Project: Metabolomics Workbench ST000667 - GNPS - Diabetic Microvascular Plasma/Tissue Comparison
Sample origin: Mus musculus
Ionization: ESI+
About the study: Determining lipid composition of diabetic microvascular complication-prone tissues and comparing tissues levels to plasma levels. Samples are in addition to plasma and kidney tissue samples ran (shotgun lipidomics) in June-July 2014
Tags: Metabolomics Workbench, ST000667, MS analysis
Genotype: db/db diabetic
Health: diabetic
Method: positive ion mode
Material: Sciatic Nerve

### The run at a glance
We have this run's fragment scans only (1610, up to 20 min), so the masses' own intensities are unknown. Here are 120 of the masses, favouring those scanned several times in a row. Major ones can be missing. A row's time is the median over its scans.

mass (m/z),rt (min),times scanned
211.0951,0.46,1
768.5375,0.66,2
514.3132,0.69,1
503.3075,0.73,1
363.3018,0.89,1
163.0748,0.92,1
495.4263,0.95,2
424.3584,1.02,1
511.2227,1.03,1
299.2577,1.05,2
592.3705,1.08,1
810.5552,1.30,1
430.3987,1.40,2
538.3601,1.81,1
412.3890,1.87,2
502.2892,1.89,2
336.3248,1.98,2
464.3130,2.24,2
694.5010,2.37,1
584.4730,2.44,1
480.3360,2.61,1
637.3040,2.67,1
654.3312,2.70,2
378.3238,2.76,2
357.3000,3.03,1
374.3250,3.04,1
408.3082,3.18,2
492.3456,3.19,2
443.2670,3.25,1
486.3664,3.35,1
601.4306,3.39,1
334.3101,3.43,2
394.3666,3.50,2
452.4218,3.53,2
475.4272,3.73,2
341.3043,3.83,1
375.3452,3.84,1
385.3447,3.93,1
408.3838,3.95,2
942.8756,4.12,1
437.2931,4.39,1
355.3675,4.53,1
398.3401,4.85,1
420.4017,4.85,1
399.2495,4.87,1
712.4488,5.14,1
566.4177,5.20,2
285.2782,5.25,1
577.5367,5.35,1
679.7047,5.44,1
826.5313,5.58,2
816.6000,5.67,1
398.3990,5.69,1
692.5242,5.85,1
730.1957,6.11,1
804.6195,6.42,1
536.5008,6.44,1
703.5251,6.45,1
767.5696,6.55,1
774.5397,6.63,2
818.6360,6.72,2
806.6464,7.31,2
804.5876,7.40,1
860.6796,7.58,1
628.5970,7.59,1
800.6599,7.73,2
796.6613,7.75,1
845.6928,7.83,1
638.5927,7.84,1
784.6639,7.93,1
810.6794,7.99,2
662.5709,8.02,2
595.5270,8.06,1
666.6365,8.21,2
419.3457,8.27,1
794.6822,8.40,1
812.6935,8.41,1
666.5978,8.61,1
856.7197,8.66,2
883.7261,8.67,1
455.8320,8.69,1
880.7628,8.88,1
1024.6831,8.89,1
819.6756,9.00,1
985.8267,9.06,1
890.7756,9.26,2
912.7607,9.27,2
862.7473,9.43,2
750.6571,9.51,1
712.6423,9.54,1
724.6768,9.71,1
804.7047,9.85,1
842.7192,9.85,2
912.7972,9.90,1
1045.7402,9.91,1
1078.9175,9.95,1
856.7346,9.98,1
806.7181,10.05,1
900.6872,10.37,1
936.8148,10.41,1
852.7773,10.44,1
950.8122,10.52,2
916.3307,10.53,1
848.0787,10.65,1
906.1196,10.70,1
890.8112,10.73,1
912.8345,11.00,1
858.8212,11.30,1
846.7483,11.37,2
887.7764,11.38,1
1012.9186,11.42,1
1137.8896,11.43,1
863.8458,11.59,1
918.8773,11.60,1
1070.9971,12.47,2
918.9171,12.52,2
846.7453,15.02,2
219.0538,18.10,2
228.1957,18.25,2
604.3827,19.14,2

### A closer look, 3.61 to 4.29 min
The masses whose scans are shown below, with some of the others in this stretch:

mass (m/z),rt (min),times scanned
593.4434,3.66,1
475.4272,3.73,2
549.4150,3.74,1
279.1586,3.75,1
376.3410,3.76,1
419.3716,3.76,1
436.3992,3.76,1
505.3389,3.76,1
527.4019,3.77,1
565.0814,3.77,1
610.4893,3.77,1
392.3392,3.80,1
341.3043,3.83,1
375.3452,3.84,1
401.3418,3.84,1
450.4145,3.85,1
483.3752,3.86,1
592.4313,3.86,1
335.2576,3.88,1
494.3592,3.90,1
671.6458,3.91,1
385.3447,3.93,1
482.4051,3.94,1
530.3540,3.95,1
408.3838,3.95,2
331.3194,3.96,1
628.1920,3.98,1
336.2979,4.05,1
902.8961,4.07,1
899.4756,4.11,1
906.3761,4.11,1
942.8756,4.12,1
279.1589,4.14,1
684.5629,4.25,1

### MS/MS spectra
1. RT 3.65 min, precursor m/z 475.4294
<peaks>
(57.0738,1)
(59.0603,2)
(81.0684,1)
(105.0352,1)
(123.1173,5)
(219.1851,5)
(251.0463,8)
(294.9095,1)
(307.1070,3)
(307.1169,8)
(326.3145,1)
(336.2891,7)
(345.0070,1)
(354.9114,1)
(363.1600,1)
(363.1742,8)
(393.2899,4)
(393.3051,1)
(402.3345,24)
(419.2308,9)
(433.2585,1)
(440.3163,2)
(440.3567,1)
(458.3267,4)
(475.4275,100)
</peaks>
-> By mass alone: 123.1173 C9H15+, 59.0603 C2H7N2+.

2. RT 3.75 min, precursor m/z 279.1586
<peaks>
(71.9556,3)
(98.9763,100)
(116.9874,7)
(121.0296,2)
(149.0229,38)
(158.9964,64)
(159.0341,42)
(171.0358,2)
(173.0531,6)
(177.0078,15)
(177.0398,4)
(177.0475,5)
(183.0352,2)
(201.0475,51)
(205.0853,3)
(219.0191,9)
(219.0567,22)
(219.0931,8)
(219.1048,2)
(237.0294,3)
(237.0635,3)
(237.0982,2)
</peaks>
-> Likely calcium adduct ion: CaC10H27N2O4+.

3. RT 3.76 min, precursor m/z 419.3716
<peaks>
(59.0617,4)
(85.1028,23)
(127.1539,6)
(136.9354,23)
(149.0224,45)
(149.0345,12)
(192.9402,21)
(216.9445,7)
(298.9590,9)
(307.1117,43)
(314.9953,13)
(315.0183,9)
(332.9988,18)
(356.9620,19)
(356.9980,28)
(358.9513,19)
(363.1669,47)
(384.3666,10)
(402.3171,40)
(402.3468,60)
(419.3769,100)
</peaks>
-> Neutral losses: NH3 to 402.3468. By mass alone: 59.0617 C2H7N2+.

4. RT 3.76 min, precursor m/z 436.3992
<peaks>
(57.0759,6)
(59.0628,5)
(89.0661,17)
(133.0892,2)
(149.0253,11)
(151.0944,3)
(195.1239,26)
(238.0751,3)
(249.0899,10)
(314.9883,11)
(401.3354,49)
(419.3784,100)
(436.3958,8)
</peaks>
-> Ion formula C24H54NO5+; adduct and structure open. A better scan would help confirm this.

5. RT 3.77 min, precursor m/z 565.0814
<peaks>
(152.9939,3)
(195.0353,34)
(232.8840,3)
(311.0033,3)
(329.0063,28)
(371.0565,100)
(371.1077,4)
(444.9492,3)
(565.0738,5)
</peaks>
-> Candidate ion formulas, none certain: C16H27N2O16P2+, score 0.14.

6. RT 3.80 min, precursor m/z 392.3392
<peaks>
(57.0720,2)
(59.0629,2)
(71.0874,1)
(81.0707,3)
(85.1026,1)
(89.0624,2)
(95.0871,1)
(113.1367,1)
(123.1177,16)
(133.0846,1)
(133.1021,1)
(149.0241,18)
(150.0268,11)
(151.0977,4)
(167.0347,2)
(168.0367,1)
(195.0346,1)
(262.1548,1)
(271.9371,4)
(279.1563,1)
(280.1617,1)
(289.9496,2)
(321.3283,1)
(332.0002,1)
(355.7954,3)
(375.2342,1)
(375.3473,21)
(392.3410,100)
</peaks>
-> By mass alone: 123.1177 C9H15+, 81.0707 C6H9+.

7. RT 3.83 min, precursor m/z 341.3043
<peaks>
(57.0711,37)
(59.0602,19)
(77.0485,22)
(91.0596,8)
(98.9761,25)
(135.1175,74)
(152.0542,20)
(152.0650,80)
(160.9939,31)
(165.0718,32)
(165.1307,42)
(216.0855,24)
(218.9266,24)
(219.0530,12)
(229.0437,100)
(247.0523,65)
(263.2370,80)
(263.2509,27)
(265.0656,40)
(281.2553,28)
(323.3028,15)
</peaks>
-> By mass alone: 135.1175 C10H15+, 59.0602 C2H7N2+, 57.0711 C4H9+.

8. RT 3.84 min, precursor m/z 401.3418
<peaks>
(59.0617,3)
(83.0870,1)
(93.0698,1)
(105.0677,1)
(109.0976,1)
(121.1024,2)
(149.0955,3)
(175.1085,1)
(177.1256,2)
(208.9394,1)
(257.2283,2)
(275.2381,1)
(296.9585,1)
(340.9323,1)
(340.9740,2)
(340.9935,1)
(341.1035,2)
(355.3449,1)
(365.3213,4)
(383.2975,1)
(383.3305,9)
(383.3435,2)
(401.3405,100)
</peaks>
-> C27H45O2+; most likely C27H44O2 as [M+H]+. No structure assigned.
Annotated peaks:
- 401.3405 C27H45O2+ precursor
- 383.3305 C27H43O+ loss of H2O
- 365.3213 C27H41+ loss of 2 H2O
- 275.2381 C19H31O+
- 257.2283 C19H29+
- 149.0955 C10H13O+
- 121.1024 C9H13+
- 93.0698 C7H9+
- 83.0870 C6H11+
Candidates for C27H44O2 [M+H]+, with the chance of each:
- alfacalcidol, C=C1C(=CC=C2CCCC3(C)C2CCC3C(C)CCCC(C)C)CC(O)CC1O 0.32
- cholesta-5,7-dien-3beta,25-diol, CC(CCCC(C)(C)O)C1CCC2C3=CC=C4CC(O)CCC4(C)C3CCC21C 0.06
- Cholesta-5,7-diene-1,3-diol, CC(C)CCCC(C)C1CCC2C3=CC=C4CC(O)CC(O)C4(C)C3CCC21C 0.05
- other 0.57

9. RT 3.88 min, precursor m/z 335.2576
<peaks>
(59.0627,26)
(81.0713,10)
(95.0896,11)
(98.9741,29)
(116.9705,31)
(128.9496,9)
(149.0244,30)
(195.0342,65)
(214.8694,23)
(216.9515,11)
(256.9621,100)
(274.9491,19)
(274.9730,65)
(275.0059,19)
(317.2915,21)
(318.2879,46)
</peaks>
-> Tentative composition C21H35O3+. This spectrum alone may not be enough to confirm it.

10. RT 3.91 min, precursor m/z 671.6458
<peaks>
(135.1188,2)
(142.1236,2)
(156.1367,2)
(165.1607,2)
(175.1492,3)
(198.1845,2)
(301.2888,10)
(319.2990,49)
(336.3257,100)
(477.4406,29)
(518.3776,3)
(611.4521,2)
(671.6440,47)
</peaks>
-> Ion formula C44H83N2O2+; adduct and structure open.
Annotated peaks:
- 671.6440 C44H83N2O2+ precursor
- 477.4406 C30H57N2O2+
- 336.3257 C22H42NO+
- 319.2990 C22H39O+
- 301.2888 C22H37+

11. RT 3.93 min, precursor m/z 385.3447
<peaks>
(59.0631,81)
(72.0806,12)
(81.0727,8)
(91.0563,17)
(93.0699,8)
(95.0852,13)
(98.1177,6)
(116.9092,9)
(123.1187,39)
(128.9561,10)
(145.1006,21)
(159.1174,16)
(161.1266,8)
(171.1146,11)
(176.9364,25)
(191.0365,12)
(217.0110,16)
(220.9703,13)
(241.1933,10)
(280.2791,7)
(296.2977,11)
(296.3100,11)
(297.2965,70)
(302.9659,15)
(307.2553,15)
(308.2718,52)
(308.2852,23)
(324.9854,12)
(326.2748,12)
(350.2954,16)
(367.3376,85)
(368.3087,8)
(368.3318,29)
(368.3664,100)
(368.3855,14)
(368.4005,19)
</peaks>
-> Tentative composition C27H45O+.

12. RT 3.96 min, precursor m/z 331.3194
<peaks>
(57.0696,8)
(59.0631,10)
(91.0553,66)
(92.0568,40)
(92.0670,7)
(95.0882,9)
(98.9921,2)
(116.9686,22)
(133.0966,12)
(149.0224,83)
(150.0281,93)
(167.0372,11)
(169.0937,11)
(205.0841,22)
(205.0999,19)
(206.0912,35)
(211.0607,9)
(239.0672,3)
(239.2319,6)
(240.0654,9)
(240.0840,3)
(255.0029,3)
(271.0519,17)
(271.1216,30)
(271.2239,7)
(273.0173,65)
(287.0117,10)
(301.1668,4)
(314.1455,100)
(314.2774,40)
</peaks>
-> By mass alone: 91.0553 C7H7+, 57.0696 C4H9+. Often a marker: 91.0553 (benzyl or tropylium); isomers are possible.

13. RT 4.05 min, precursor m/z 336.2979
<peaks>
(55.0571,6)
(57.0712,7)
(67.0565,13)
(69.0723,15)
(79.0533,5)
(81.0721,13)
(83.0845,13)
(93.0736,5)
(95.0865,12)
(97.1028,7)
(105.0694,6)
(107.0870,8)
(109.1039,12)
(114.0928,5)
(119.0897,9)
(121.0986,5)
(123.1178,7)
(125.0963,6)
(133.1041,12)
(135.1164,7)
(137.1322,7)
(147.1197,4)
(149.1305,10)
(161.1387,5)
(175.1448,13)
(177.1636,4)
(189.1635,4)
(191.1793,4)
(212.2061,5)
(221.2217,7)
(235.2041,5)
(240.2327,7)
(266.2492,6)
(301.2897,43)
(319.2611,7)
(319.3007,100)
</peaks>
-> By mass alone: 123.1178 C9H15+, 107.0870 C8H11+, 95.0865 C7H11+, 83.0845 C6H11+, 57.0712 C4H9+.

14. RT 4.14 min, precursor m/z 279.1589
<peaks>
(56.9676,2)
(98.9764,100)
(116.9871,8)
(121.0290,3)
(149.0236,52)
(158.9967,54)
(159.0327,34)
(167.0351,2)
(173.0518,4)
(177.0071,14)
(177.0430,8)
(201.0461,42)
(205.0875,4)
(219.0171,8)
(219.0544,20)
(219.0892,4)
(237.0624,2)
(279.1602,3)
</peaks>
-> Likely calcium adduct ion: CaC10H27N2O4+.

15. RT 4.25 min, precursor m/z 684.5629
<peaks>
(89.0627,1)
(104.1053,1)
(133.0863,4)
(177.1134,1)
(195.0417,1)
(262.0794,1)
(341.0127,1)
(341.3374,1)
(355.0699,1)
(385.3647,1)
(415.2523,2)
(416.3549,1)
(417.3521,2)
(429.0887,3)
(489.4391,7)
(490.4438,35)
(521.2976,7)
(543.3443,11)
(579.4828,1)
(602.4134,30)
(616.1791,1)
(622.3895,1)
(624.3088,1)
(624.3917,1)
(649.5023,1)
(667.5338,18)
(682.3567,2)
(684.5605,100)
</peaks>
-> Tentative composition C36H78NO10+. A better scan would help confirm this.

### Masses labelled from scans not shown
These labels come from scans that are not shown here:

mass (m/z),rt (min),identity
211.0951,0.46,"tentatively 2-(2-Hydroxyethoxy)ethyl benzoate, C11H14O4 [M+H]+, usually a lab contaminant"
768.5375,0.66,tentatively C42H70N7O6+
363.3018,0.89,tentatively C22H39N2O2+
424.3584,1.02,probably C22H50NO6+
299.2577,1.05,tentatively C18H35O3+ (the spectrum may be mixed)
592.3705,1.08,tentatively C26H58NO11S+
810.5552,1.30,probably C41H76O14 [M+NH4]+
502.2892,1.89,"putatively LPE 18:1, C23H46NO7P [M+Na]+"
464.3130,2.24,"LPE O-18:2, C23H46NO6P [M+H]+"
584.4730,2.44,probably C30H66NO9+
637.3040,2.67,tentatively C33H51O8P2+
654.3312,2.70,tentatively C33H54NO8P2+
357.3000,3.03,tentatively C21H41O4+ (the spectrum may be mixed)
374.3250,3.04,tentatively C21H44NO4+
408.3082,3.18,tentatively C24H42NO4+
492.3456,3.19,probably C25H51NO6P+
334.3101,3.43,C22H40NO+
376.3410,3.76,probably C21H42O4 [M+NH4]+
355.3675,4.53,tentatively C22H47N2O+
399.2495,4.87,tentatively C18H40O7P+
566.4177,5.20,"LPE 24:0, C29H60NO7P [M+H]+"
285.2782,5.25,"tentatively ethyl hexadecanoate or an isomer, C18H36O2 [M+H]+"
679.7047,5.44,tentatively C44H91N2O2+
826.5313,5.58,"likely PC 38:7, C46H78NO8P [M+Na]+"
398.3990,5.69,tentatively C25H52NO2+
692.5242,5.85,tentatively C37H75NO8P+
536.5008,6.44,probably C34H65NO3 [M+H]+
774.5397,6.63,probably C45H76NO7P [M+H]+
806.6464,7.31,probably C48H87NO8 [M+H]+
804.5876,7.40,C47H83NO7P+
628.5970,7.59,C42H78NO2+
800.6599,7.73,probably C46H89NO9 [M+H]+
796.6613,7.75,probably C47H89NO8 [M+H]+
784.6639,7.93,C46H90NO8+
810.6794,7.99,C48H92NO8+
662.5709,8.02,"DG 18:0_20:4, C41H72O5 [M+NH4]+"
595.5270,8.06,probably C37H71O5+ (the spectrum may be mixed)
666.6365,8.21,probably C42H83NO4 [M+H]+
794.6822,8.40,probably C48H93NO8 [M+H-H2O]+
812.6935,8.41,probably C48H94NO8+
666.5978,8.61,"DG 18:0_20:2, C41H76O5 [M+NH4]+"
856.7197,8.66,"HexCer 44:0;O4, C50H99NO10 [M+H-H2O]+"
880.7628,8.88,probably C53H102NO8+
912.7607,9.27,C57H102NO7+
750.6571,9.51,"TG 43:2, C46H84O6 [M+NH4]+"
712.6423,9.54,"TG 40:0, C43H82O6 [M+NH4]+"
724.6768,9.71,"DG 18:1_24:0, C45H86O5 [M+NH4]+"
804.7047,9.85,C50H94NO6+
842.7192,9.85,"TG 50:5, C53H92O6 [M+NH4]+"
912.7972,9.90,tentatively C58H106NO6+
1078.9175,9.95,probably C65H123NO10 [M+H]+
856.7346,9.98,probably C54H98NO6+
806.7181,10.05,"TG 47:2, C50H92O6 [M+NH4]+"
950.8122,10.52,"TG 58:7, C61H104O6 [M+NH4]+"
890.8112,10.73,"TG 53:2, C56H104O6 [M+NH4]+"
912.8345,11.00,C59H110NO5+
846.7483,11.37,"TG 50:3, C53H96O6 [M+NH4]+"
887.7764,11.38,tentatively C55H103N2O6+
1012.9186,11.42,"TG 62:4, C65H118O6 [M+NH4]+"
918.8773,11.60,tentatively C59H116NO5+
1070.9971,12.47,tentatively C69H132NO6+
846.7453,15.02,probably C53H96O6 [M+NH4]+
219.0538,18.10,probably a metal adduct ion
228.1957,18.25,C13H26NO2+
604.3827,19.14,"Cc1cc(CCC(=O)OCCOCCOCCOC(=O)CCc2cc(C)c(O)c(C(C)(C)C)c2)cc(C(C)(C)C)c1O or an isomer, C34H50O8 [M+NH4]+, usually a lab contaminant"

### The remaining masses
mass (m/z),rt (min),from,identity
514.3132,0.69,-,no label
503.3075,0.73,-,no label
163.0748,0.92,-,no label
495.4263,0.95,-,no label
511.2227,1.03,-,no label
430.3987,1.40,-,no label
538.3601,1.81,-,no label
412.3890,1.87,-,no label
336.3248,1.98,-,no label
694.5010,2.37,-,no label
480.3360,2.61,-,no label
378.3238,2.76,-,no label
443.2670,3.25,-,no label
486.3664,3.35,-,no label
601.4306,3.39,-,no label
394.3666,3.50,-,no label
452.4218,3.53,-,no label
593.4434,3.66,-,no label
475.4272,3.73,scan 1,no label
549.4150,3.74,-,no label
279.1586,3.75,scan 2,probably a calcium adduct ion
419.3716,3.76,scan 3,no label
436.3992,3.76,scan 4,probably C24H54NO5+
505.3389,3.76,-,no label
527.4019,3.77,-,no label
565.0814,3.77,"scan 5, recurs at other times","no label (perhaps background, or a peak's tail)"
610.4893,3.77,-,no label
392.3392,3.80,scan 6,no label
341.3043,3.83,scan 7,no label
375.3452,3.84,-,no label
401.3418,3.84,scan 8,probably C27H44O2 [M+H]+
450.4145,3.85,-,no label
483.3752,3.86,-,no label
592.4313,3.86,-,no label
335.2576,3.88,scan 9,tentatively C21H35O3+
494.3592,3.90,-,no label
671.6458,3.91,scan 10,C44H83N2O2+
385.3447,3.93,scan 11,tentatively C27H45O+
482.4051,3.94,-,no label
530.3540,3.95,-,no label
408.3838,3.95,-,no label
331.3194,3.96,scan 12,no label
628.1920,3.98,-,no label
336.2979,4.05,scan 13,no label
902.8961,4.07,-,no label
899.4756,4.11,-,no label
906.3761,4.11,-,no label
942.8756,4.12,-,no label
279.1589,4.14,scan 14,probably a calcium adduct ion
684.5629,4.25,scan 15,tentatively C36H78NO10+
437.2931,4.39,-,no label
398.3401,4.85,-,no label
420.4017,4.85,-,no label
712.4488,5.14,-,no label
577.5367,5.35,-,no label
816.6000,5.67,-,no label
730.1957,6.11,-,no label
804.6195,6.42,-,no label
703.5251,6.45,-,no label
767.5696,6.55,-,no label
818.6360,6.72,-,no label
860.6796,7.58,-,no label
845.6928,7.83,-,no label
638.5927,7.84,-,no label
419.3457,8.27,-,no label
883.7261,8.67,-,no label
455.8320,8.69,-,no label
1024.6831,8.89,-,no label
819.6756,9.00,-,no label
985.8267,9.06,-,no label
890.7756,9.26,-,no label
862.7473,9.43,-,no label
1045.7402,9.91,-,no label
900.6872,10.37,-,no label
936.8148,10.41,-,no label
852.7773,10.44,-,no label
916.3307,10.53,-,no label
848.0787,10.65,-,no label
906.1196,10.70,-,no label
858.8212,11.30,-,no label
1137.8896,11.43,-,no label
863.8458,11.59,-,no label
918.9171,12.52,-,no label